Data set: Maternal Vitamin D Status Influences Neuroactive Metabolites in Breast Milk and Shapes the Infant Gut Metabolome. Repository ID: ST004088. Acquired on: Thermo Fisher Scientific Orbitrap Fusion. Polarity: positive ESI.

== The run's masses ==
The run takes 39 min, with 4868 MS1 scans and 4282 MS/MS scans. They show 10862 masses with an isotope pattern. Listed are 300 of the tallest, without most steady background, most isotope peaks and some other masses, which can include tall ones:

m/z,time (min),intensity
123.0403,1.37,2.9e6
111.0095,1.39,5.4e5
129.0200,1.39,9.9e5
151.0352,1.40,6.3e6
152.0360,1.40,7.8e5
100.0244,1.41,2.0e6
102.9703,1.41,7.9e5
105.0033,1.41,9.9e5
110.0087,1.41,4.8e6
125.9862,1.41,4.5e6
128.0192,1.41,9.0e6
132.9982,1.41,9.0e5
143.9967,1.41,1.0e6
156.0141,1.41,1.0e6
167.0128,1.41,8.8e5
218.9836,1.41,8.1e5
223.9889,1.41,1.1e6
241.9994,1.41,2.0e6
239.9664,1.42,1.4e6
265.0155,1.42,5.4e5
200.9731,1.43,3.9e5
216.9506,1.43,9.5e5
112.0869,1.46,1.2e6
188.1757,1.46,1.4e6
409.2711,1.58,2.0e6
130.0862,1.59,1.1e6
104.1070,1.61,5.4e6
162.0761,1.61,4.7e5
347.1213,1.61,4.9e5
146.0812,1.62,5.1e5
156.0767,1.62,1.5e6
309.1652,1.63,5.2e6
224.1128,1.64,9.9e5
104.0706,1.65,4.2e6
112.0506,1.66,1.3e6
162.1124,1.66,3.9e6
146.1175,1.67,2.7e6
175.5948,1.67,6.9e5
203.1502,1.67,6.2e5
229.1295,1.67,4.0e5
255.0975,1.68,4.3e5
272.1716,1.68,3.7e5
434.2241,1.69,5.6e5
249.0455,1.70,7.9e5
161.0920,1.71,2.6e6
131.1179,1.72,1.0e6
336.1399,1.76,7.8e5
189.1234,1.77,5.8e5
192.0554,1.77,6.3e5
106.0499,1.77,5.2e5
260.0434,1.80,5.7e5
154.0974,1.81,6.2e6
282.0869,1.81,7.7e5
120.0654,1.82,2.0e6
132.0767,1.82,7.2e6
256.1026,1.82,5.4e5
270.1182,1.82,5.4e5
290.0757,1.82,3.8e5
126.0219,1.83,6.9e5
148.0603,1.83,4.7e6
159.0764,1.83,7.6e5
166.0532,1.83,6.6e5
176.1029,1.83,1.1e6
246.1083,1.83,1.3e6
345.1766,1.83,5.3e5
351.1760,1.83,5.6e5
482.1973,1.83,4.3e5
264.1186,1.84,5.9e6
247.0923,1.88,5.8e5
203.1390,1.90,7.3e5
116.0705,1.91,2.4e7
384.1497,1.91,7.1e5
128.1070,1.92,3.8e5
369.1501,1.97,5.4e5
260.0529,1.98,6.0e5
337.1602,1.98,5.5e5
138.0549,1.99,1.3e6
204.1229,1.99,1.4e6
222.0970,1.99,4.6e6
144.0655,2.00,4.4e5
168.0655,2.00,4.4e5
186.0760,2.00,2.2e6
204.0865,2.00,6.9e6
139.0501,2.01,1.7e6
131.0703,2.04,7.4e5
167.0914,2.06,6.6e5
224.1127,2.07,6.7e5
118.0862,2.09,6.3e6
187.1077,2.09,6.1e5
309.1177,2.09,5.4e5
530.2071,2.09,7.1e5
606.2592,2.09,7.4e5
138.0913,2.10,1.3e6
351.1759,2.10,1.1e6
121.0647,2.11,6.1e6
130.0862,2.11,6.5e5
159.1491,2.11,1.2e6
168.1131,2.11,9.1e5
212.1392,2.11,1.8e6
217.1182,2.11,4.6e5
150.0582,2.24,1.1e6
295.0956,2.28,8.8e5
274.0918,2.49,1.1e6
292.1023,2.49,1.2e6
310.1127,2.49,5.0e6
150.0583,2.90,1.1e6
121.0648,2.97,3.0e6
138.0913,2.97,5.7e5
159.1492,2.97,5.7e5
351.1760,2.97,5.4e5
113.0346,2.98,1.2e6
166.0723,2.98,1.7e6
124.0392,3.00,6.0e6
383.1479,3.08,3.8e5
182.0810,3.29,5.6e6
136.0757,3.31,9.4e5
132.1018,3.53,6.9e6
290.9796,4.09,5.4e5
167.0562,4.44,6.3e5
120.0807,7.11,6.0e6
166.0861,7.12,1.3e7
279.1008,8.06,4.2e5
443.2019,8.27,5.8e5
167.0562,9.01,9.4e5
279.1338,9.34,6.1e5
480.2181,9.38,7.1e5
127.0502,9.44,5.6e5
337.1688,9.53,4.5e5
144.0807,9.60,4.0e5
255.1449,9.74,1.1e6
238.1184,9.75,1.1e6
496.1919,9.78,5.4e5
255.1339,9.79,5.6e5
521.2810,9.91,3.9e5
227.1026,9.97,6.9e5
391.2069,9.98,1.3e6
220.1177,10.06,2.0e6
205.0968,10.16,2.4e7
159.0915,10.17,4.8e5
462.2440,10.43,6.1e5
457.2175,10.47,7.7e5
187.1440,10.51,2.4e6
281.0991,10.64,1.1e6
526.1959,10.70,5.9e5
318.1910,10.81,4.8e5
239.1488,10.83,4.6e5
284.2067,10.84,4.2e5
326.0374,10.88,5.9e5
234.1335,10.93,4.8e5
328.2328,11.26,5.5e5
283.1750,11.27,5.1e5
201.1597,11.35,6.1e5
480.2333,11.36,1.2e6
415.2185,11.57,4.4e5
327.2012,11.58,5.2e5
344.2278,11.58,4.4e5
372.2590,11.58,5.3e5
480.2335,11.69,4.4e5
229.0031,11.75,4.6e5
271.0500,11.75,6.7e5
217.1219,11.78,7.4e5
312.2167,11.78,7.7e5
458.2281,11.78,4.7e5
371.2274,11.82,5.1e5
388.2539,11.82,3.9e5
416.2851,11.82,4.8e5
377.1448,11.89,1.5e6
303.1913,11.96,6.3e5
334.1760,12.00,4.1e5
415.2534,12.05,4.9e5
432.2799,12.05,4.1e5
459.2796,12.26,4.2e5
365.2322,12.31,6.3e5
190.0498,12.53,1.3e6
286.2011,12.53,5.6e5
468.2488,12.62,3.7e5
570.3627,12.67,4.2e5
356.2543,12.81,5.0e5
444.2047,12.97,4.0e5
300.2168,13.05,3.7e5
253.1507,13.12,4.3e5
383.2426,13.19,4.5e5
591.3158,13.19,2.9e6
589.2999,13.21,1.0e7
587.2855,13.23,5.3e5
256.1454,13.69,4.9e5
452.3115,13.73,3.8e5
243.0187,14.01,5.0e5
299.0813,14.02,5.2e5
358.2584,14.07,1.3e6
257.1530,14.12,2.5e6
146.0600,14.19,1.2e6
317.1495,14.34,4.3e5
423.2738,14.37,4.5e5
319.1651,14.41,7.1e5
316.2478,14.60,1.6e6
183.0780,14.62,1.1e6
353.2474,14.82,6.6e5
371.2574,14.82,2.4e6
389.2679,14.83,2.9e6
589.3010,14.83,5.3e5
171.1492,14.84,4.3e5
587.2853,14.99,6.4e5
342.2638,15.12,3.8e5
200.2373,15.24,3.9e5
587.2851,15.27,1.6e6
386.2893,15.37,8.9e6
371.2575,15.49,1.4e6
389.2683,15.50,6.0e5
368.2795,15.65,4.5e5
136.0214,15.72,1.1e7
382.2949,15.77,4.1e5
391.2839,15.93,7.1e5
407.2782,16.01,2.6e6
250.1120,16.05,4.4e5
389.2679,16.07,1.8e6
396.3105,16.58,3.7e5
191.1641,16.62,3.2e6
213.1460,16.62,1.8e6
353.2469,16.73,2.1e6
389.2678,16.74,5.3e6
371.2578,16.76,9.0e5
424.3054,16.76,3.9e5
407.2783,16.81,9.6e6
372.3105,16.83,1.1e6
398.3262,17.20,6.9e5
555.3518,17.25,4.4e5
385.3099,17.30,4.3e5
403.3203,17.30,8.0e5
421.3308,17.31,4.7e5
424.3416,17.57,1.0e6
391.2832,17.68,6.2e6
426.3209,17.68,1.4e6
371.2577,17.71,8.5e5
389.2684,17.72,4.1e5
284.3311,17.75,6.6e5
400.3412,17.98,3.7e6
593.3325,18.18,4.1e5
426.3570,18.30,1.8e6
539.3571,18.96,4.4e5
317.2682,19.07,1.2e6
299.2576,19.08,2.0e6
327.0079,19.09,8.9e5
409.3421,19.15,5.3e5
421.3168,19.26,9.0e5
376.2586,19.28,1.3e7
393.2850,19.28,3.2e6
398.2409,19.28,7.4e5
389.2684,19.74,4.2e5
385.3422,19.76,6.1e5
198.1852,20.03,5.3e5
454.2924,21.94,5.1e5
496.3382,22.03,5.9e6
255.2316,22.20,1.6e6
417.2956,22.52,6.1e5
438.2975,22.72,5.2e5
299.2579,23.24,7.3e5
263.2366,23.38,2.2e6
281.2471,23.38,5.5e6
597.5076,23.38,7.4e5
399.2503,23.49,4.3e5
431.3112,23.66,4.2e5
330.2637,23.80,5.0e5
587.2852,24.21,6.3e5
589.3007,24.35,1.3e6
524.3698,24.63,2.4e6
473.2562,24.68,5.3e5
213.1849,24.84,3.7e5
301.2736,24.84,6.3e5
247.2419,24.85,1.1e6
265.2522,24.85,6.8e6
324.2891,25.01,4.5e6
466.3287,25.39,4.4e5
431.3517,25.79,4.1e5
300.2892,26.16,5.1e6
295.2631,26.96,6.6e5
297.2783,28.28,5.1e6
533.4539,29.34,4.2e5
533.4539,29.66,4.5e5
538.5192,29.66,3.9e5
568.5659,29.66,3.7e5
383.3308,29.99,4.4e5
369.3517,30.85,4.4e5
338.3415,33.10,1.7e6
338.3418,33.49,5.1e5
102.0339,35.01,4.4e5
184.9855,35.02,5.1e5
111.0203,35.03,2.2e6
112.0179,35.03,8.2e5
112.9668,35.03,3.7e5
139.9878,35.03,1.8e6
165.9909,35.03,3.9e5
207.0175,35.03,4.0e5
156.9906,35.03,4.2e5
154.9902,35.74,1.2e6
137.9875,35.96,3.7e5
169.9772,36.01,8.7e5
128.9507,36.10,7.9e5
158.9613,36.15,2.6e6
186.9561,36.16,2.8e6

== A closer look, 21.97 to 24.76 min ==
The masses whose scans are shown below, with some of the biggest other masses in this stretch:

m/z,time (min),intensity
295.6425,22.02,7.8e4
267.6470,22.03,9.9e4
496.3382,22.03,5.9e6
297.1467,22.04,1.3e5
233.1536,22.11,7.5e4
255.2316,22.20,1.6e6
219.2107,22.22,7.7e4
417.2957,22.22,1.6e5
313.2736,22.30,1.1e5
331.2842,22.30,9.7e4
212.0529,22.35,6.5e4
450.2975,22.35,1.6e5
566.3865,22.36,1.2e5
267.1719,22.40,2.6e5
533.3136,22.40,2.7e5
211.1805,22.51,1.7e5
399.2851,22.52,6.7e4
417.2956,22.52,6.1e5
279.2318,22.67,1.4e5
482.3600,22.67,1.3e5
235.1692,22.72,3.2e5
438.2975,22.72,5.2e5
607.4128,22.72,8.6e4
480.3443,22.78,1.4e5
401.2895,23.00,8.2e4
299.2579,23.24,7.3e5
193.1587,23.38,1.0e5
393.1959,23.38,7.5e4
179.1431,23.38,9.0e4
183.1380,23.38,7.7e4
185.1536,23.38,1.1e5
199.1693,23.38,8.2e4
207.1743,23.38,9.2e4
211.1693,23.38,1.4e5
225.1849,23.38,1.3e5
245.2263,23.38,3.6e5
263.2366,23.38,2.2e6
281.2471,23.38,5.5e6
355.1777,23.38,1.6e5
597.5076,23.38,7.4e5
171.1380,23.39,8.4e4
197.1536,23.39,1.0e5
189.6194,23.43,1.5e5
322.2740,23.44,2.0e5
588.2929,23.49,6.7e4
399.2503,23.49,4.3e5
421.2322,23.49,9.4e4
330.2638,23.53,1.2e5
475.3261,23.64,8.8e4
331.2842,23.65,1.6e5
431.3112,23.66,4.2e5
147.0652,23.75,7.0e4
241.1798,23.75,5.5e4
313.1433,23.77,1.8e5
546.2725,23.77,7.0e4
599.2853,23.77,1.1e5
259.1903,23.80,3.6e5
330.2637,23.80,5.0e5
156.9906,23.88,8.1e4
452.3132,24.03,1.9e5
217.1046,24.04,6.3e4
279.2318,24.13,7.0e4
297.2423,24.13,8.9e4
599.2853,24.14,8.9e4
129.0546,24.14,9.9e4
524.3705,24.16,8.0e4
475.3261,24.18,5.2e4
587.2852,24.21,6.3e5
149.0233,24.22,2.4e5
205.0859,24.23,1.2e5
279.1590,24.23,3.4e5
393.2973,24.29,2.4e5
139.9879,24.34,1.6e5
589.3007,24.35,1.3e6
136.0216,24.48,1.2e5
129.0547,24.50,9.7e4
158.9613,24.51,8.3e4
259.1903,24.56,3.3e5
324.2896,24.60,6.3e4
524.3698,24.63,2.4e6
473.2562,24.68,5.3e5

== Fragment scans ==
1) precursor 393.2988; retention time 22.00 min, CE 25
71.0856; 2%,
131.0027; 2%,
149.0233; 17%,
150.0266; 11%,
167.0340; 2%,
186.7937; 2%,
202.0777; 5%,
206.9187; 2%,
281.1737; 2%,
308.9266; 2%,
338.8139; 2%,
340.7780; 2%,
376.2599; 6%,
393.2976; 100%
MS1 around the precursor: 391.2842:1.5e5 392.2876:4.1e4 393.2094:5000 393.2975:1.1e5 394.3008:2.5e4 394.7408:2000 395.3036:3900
Best ion formula, uncertain: C22H42NaO4+. This scan alone may not settle the call.

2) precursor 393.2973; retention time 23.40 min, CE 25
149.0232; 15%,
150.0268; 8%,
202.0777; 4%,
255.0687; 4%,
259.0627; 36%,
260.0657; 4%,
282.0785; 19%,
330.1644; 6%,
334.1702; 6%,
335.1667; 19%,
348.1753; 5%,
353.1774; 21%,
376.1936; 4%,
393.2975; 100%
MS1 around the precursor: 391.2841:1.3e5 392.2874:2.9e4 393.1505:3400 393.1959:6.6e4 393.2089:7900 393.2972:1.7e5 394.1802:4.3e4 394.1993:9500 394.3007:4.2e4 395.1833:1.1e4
Ion formula C22H42NaO4+; adduct and structure open. This scan alone may not settle the call.

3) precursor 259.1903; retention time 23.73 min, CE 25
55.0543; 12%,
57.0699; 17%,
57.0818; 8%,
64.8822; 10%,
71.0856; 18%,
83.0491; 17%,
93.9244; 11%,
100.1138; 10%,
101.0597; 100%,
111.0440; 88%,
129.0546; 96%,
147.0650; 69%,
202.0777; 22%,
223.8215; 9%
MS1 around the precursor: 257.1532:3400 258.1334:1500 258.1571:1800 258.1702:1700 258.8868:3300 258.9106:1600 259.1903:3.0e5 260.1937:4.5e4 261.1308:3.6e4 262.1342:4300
[M+H]+ of C14H26O4; probably Mono(2-ethylhexyl) adipate, CCCCC(CC)COC(=O)CCCCC(=O)O or a near isomer. Likely class: Fatty Acyls.
Chance of each structure for C14H26O4 [M+H]+: Mono(2-ethylhexyl) adipate, CCCCC(CC)COC(=O)CCCCC(=O)O 0.20; Diisobutyl adipate, CC(C)COC(=O)CCCCC(=O)OCC(C)C 0.04; none of these 0.76
Peak formulas, by exact mass: 147.0650 = C6H11O4+; 129.0546 = C6H9O3+; 111.0440 = C6H7O2+; 101.0597 = C5H9O2+; 83.0491 = C5H7O+; 71.0856 = C5H11+; 57.0699 = C4H9+; 55.0543 = C4H7+

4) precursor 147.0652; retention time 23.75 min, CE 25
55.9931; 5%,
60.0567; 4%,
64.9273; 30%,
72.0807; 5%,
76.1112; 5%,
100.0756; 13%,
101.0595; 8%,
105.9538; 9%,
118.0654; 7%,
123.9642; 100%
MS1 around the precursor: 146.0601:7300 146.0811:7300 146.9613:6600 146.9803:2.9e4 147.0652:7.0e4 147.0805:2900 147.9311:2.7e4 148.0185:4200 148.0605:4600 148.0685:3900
Ion formula C6H11O4+; adduct and structure open. Much of the strong signal is not assigned to this ion.

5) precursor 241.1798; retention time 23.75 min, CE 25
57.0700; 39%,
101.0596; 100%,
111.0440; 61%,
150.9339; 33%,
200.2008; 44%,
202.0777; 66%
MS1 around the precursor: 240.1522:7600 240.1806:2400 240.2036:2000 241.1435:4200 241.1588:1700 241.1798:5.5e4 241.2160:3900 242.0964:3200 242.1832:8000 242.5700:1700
Best ion formula, uncertain: C14H25O3+.
Chance of each structure for C14H26O4 [M+H-H2O]+: dibutyladipate, CCCCOC(=O)CCCCC(=O)OCCCC 0.24; none of these 0.76
Peak formulas, by exact mass: 111.0440 = C6H7O2+; 101.0596 = C5H9O2+; 57.0700 = C4H9+

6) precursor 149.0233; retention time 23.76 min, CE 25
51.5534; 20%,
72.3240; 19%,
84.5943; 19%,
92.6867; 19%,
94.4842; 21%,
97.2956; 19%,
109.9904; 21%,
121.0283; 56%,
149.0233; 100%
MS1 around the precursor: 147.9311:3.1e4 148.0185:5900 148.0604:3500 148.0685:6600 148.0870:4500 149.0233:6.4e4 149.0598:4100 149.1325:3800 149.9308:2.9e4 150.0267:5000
Ion formula C8H5O3+; adduct and structure open. This scan alone may not settle the call.

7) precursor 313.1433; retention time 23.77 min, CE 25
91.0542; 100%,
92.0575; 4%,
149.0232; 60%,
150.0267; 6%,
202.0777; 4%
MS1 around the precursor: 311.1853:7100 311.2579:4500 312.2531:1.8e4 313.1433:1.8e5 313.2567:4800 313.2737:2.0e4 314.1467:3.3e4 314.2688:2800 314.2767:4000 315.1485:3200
[M+H]+ of C19H20O4: Benzyl butyl phthalate, CCCCOC(=O)c1ccccc1C(=O)OCc1ccccc1, or an isomer much like it. Likely class: Benzene and substituted derivatives.
Chance of each structure for C19H20O4 [M+H]+: Benzyl butyl phthalate, CCCCOC(=O)c1ccccc1C(=O)OCc1ccccc1 0.48; none of these 0.52
Peak formulas, by exact mass: 149.0232 = C8H5O3+; 91.0542 = C7H7+

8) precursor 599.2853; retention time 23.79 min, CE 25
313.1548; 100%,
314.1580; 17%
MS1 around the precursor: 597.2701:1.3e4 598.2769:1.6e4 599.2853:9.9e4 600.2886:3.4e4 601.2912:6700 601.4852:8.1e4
Likely formula C34H38N4O6 ([M+H]+, ion C34H39N4O6+). Likely class: Tetrapyrroles and derivatives.
Chance of each structure for C34H38N4O6 [M+H]+: C=CC1=C(C)C(=Cc2[nH]c(Cc3[nH]c(C=C4NC(=O)C(C)=C4C=C)c(C)c3CCC(=O)O)c(CCC(=O)OC)c2C)NC1=O 0.21; C=CC1=C(C)C(=Cc2[nH]c(Cc3[nH]c(C=C4NC(=O)C(C)=C4C=C)c(C)c3CCC(=O)OC)c(CCC(=O)O)c2C)NC1=O 0.07; C=CC1=C(C)C(=O)NC1=Cc1[nH]c(Cc2[nH]c(C=C3NC(=O)C(C)=C3C=C)c(C)c2CCC(=O)OC)c(CCC(=O)O)c1C 0.07; COc1cc(-c2ccc(N(C)CCN(C)c3ccc(-c4cc(OC)c(C(C)=O)c(OC)c4)nc3)cn2)cc(OC)c1C(C)=O 0.06; C=CC1=C(C)C(=Cc2[nH]c(Cc3[nH]c(C=C4NC(=O)C(C=C)=C4C)c(C)c3CCC(=O)OC)c(CCC(=O)O)c2C)NC1=O 0.04; none of these 0.55
Peak formulas, by exact mass: 313.1548 = C18H21N2O3+

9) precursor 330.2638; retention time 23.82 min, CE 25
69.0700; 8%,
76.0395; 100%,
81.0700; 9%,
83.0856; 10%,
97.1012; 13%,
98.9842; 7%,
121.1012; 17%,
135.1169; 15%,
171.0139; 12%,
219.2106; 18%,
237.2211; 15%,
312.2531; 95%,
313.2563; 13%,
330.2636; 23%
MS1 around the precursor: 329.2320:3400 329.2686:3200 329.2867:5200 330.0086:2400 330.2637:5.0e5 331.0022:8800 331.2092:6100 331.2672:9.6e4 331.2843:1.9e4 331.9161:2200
C18H35NO4, seen as [M+H]+. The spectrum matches 3-hydroxyhexadecanoyl glycine, CCCCCCCCCCCCCC(O)CC(=O)NCC(=O)O (MSI level 2). Branching and double-bond position are not determined by this spectrum.
Peak formulas, by exact mass: 330.2636 = precursor; 312.2531 = C18H34NO3+ (loss of H2O); 237.2211 = C16H29O+ (loss of C2H7NO3); 219.2106 = C16H27+; 135.1169 = C10H15+; 121.1012 = C9H13+; 97.1012 = C7H13+; 83.0856 = C6H11+; 81.0700 = C6H9+; 76.0395 = C2H6NO2+

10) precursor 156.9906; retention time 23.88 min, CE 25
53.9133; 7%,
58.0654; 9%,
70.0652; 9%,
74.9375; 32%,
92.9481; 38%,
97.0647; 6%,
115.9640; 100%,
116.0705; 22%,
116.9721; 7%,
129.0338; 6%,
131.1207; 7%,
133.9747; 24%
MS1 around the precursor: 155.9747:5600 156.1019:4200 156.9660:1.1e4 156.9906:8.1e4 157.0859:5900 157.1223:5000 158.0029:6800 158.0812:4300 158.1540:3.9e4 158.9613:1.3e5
Likely inorganic or metal-containing ion.

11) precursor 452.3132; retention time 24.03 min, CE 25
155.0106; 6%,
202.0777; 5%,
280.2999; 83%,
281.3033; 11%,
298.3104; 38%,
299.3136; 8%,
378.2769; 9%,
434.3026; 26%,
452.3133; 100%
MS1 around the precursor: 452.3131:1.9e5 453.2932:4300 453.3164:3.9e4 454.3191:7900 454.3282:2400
A weak lead: LPE O-17:1, C22H46NO6P, [M+H]+.
Peak formulas, by exact mass: 452.3133 = precursor; 434.3026 = C22H45NO5P+ (loss of H2O); 378.2769 = C19H41NO4P+ (loss of C3H6O2); 298.3104 = C19H40NO+; 280.2999 = C19H38N+; 155.0106 = C3H8O5P+

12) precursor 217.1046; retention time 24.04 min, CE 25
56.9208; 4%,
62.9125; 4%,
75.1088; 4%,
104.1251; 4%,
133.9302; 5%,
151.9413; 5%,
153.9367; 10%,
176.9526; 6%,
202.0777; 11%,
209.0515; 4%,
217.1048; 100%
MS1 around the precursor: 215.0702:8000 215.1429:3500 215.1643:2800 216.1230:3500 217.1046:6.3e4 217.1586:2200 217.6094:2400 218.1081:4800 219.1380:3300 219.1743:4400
Likely inorganic or metal-containing ion. This scan alone may not settle the call.

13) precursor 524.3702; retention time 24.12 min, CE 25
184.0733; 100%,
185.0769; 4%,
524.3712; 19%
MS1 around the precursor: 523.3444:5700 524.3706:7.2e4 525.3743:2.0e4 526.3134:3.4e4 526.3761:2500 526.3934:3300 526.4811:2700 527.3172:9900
Ion formula C26H55NO7P+; adduct and structure open.
Peak formulas, by exact mass: 524.3712 = precursor; 184.0733 = C5H15NO4P+

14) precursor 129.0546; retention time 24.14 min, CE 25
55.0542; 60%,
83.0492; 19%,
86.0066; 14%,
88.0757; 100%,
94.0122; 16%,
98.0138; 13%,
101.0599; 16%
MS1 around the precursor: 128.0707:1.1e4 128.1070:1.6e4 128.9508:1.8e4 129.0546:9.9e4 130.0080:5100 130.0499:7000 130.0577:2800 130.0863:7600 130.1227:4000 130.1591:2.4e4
Ion formula C6H9O3+; adduct and structure open. Possibly formed in the source.

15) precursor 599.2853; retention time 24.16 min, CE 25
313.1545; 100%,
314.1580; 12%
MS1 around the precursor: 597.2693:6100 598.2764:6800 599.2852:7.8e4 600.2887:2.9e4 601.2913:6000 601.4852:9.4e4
Likely formula C34H38N4O6 ([M+H]+, ion C34H39N4O6+).
Chance of each structure for C34H38N4O6 [M+H]+: C=CC1=C(C)C(=Cc2[nH]c(Cc3[nH]c(C=C4NC(=O)C(C)=C4C=C)c(C)c3CCC(=O)O)c(CCC(=O)OC)c2C)NC1=O 0.21; C=CC1=C(C)C(=Cc2[nH]c(Cc3[nH]c(C=C4NC(=O)C(C)=C4C=C)c(C)c3CCC(=O)OC)c(CCC(=O)O)c2C)NC1=O 0.07; C=CC1=C(C)C(=O)NC1=Cc1[nH]c(Cc2[nH]c(C=C3NC(=O)C(C)=C3C=C)c(C)c2CCC(=O)OC)c(CCC(=O)O)c1C 0.07; COc1cc(-c2ccc(N(C)CCN(C)c3ccc(-c4cc(OC)c(C(C)=O)c(OC)c4)nc3)cn2)cc(OC)c1C(C)=O 0.06; C=CC1=C(C)C(=Cc2[nH]c(Cc3[nH]c(C=C4NC(=O)C(C=C)=C4C)c(C)c3CCC(=O)OC)c(CCC(=O)O)c2C)NC1=O 0.04; none of these 0.55
Peak formulas, by exact mass: 313.1545 = C18H21N2O3+

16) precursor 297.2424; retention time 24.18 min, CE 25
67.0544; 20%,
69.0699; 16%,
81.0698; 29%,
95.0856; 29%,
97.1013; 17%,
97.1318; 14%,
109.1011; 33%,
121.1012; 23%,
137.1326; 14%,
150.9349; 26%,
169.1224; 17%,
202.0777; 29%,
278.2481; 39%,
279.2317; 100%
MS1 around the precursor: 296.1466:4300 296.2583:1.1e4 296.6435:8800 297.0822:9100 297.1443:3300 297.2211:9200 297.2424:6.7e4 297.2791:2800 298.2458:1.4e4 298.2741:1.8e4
Ion formula C18H33O3+; adduct and structure open.
Peak formulas, by exact mass: 279.2317 = C18H31O2+ (loss of H2O); 169.1224 = C10H17O2+; 137.1326 = C10H17+; 121.1012 = C9H13+; 109.1011 = C8H13+; 97.1013 = C7H13+; 95.0856 = C7H11+; 81.0698 = C6H9+; 69.0699 = C5H9+; 67.0544 = C5H7+

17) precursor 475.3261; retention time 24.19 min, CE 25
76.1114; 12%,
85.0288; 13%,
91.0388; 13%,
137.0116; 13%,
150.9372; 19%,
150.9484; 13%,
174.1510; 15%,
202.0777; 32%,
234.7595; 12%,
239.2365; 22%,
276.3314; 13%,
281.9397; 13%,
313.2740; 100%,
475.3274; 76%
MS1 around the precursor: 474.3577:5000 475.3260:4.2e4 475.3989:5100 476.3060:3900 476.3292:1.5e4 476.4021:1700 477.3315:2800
Neutral losses: C6H10O5 to 313.2740. By mass alone: 91.0388 C3H7O3+, 85.0288 C4H5O2+. No formula scored well. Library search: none.

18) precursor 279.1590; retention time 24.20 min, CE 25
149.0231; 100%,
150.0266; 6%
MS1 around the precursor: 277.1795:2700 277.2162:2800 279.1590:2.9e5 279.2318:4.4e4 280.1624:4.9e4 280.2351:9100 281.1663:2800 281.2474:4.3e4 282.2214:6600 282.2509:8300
Likely formula C16H22O4 ([M+H]+, ion C16H23O4+).
Peak formulas, by exact mass: 149.0231 = C8H5O3+

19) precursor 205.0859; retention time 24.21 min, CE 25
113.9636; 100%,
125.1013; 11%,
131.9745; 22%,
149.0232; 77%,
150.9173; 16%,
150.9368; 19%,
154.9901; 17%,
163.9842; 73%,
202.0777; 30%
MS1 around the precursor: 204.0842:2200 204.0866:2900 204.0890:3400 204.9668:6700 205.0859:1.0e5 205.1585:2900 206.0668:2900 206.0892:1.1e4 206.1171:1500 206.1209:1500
Best ion formula, uncertain: C12H13O3+. This spectrum alone may not be enough to confirm it. Much of the strong signal is not assigned to this ion.

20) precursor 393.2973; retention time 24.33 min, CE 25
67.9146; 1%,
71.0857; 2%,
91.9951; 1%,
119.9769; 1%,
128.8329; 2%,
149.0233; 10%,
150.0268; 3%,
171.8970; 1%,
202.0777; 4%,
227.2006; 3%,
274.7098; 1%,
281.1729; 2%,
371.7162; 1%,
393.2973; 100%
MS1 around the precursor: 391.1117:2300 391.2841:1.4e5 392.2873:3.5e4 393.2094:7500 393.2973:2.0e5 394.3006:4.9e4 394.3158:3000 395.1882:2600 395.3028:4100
Best ion formula, uncertain: C22H42NaO4+.

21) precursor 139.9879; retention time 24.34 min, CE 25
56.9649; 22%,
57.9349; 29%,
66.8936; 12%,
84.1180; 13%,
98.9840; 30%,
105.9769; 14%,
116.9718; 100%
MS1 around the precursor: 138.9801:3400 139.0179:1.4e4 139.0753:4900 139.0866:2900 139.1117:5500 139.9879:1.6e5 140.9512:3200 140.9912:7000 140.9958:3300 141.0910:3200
Likely inorganic or metal-containing ion.

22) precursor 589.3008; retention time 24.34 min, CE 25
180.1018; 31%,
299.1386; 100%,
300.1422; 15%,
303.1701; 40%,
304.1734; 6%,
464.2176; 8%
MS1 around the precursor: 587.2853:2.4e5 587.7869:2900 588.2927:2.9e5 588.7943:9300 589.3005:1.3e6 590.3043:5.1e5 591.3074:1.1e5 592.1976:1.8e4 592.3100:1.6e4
Tentatively C=CC1=C(C)C(Cc2[nH]c(Cc3[nH]c(C=C4NC(=O)C(C)=C4CC)c(C)c3CCC(=O)O)c(CCC(=O)O)c2C)NC1=O or a related isomer (C33H40N4O6, [M+H]+).
Peak formulas, by exact mass: 464.2176 = C26H30N3O5+; 303.1701 = C17H23N2O3+; 299.1386 = C17H19N2O3+; 180.1018 = C10H14NO2+

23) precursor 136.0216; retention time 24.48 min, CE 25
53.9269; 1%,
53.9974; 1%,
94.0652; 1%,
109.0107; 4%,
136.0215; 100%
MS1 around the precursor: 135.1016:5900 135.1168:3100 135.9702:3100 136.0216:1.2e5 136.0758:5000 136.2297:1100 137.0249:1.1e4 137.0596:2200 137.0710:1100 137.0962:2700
Best ion formula, uncertain: C7H6NS+.
Peak formulas, by exact mass: 136.0215 = precursor; 109.0107 = C6H5S+ (loss of HCN)

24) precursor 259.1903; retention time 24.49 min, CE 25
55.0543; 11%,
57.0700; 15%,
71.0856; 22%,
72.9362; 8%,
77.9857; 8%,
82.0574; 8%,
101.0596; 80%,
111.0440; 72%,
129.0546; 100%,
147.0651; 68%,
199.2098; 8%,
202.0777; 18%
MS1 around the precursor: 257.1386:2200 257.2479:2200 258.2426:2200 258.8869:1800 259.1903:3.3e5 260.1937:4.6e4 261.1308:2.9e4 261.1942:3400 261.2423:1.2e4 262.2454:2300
[M+H]+ of C14H26O4; probably Mono(2-ethylhexyl) adipate, CCCCC(CC)COC(=O)CCCCC(=O)O or a near isomer.
Chance of each structure for C14H26O4 [M+H]+: Mono(2-ethylhexyl) adipate, CCCCC(CC)COC(=O)CCCCC(=O)O 0.20; Diisobutyl adipate, CC(C)COC(=O)CCCCC(=O)OCC(C)C 0.04; none of these 0.76
Peak formulas, by exact mass: 147.0651 = C6H11O4+; 129.0546 = C6H9O3+; 111.0440 = C6H7O2+; 101.0596 = C5H9O2+; 71.0856 = C5H11+; 57.0700 = C4H9+; 55.0543 = C4H7+

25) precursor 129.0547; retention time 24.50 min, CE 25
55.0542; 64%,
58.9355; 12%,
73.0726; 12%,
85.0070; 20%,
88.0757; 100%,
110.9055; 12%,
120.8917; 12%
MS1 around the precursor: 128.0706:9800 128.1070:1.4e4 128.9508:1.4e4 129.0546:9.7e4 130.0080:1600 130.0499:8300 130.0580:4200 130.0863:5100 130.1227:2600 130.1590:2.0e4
Ion formula C6H9O3+; adduct and structure open. This scan alone may not settle the call. Much of the strong signal is not assigned to this ion.

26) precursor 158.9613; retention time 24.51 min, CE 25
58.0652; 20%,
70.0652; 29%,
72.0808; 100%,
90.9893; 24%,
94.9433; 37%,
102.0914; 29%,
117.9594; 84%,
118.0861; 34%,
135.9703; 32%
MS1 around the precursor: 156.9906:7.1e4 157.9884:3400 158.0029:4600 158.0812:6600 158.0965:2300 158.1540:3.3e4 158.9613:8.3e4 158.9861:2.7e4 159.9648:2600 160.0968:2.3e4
Likely salt cluster ion.

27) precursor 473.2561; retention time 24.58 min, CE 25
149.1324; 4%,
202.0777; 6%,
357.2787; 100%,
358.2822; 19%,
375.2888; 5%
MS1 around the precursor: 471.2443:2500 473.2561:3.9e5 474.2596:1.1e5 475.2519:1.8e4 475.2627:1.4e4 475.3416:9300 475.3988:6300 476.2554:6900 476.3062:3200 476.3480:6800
Ion formula C24H41O7S+; adduct and structure open.

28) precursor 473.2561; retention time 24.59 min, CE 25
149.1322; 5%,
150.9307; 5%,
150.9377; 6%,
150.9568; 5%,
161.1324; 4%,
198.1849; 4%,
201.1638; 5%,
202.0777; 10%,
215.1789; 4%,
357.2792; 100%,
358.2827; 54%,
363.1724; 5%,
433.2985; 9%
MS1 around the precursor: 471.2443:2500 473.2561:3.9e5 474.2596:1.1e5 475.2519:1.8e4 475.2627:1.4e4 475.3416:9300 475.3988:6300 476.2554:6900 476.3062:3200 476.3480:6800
Ion formula C24H41O7S+; adduct and structure open.

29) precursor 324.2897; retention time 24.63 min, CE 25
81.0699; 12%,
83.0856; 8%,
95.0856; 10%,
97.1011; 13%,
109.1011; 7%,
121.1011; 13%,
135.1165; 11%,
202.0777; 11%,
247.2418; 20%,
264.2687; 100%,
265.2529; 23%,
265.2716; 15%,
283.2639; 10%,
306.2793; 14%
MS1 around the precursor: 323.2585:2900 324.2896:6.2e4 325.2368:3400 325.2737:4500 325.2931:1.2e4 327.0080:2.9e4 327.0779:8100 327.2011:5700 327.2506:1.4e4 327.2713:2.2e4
Ion formula C20H38NO2+; adduct and structure open. Likely class: Sphingolipids.
Peak formulas, by exact mass: 306.2793 = C20H36NO+ (loss of H2O); 283.2639 = C18H35O2+ (loss of C2H3N); 265.2529 = C18H33O+ (loss of C2H5NO); 264.2687 = C18H34N+ (loss of C2H4O2); 247.2418 = C18H31+ (loss of C2H7NO2); 135.1165 = C10H15+; 121.1011 = C9H13+; 109.1011 = C8H13+; 97.1011 = C7H13+; 95.0856 = C7H11+; 83.0856 = C6H11+; 81.0699 = C6H9+

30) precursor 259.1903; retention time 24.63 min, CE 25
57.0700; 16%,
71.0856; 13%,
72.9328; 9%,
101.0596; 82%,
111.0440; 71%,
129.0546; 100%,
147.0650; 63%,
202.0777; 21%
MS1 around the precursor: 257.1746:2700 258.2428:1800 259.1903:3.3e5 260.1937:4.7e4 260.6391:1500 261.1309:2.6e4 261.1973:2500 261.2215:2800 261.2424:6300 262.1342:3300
[M+H]+ of C14H26O4; probably Mono(2-ethylhexyl) adipate, CCCCC(CC)COC(=O)CCCCC(=O)O or a near isomer. Likely class: Fatty Acyls.
Chance of each structure for C14H26O4 [M+H]+: Mono(2-ethylhexyl) adipate, CCCCC(CC)COC(=O)CCCCC(=O)O 0.20; Diisobutyl adipate, CC(C)COC(=O)CCCCC(=O)OCC(C)C 0.04; none of these 0.76
Peak formulas, by exact mass: 147.0650 = C6H11O4+; 129.0546 = C6H9O3+; 111.0440 = C6H7O2+; 101.0596 = C5H9O2+; 71.0856 = C5H11+; 57.0700 = C4H9+

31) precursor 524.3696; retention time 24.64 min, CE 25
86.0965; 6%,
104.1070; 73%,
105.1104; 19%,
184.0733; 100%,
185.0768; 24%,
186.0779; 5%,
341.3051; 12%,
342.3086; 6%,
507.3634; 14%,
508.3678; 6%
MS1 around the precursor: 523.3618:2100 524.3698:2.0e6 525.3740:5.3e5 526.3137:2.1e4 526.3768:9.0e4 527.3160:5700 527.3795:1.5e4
LPC 18:0, C26H54NO7P, [M+H]+; lysophosphatidylcholine by its class-specific fragments. Branching and the place of the chain on the backbone are not determined.
Peak formulas, by exact mass: 341.3051 = C21H41O3+; 184.0733 = C5H15NO4P+; 104.1070 = C5H14NO+; 86.0965 = C5H12N+

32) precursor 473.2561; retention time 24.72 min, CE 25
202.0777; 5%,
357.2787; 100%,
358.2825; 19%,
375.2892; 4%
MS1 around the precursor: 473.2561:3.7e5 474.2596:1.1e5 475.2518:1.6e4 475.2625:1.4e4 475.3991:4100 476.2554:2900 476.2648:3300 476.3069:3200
Ion formula C24H41O7S+; adduct and structure open.

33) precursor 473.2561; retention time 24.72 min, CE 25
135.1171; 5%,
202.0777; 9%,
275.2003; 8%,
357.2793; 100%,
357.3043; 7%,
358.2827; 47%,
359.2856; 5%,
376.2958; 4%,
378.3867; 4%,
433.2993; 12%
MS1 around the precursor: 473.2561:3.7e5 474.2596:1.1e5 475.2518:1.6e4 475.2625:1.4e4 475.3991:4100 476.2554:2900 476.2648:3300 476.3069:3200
Ion formula C24H41O7S+; adduct and structure open.

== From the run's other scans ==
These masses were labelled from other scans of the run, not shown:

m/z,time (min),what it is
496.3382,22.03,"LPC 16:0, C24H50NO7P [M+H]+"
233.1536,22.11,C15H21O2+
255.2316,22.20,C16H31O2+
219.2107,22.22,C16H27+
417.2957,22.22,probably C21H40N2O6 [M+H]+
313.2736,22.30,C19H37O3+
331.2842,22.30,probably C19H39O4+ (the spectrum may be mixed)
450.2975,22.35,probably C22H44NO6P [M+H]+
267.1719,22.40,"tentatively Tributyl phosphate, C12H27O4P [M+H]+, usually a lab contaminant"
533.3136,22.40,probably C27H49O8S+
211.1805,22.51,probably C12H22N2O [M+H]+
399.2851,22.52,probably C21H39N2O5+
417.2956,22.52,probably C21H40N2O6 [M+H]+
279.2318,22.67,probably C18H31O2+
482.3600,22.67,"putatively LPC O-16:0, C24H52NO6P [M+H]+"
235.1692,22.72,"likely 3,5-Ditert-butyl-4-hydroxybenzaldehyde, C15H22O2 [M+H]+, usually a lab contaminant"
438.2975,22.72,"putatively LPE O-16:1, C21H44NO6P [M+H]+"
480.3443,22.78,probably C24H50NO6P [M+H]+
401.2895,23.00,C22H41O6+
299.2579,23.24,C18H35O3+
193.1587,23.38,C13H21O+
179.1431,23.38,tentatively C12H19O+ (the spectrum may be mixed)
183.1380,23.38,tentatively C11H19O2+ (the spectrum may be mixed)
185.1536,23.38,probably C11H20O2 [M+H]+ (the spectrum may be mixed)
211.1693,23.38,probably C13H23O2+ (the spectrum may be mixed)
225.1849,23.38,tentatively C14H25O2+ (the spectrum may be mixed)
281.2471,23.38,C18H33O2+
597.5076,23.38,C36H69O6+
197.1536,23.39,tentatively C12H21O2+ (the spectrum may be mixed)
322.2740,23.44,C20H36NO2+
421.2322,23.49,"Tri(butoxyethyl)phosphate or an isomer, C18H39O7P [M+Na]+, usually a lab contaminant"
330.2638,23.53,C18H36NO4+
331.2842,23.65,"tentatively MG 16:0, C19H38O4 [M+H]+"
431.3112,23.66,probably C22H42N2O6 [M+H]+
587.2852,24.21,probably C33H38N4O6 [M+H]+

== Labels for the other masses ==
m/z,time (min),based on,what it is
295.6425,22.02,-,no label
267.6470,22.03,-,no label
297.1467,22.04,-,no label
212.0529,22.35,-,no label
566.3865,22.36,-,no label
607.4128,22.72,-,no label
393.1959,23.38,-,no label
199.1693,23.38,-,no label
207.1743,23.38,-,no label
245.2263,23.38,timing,probably [M+H-2H2O]+ of the molecule that gives 281.2471 (C18H32O2)
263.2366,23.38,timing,probably [M+H-H2O]+ of the molecule that gives 281.2471 (C18H32O2)
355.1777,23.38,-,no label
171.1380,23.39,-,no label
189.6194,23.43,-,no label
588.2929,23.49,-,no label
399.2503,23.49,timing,"probably [M+H]+ of the molecule that gives 421.2322 (Tri(butoxyethyl)phosphate or an isomer), usually a lab contaminant"
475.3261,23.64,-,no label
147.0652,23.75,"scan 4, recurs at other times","probably C6H11O4+ (the spectrum may be mixed) (perhaps background, or a peak's tail)"
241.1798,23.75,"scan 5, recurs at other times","tentatively C14H25O3+ (perhaps background, or a peak's tail)"
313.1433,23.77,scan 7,"Benzyl butyl phthalate or an isomer, C19H20O4 [M+H]+, usually a lab contaminant"
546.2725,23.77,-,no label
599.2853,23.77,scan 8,probably C34H38N4O6 [M+H]+
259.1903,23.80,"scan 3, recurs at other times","likely Mono(2-ethylhexyl) adipate or an isomer, C14H26O4 [M+H]+, usually a lab contaminant (perhaps background, or a peak's tail)"
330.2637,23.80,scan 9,"putatively 3-hydroxyhexadecanoyl glycine or an isomer, C18H35NO4 [M+H]+"
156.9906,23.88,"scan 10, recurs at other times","probably an inorganic or metal-containing ion (perhaps background, or a peak's tail)"
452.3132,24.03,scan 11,"tentatively LPE O-17:1, C22H46NO6P [M+H]+"
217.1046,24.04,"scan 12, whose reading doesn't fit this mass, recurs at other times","no label (perhaps background, or a peak's tail)"
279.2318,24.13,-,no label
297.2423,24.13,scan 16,C18H33O3+
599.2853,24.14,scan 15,probably C34H38N4O6 [M+H]+
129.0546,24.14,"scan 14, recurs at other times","probably C6H9O3+ (perhaps background, or a peak's tail)"
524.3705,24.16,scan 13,C26H55NO7P+
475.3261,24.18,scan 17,no label
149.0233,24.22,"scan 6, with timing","C8H5O3+, probably an in-source fragment of the molecule that gives 279.1590 (C16H22O4)"
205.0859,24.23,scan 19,tentatively C12H13O3+ (the spectrum may be mixed)
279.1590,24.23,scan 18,probably C16H22O4 [M+H]+
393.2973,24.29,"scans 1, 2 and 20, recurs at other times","tentatively C22H42NaO4+ (perhaps background, or a peak's tail)"
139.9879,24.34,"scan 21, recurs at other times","probably an inorganic or metal-containing ion (perhaps background, or a peak's tail)"
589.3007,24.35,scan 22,"tentatively C=CC1=C(C)C(Cc2[nH]c(Cc3[nH]c(C=C4NC(=O)C(C)=C4CC)c(C)c3CCC(=O)O)c(CCC(=O)O)c2C)NC1=O or an isomer, C33H40N4O6 [M+H]+"
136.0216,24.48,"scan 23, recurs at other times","tentatively C7H6NS+ (perhaps background, or a peak's tail)"
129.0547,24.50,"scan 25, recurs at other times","probably C6H9O3+ (the spectrum may be mixed) (perhaps background, or a peak's tail)"
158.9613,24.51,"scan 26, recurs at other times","probably a salt cluster ion (perhaps background, or a peak's tail)"
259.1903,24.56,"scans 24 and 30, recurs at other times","likely Mono(2-ethylhexyl) adipate or an isomer, C14H26O4 [M+H]+, usually a lab contaminant (perhaps background, or a peak's tail)"
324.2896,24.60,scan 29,C20H38NO2+
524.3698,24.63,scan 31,"LPC 18:0, C26H54NO7P [M+H]+"
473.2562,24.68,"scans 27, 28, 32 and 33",probably C24H41O7S+

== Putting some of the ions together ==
- At 23.38 min, 3 masses probably come from one molecule, C18H32O2: 281.2471 [M+H]+, 263.2366 [M+H-H2O]+ and 245.2263 [M+H-2H2O]+.
- At 23.49 min, 2 masses probably come from one molecule, Tri(butoxyethyl)phosphate or an isomer (C18H39O7P), usually a lab contaminant: 421.2322 [M+Na]+ and 399.2503 [M+H]+.
- At 24.23 min, 2 masses probably come from one molecule, C16H22O4: 279.1590 [M+H]+ and 149.0233 fragment.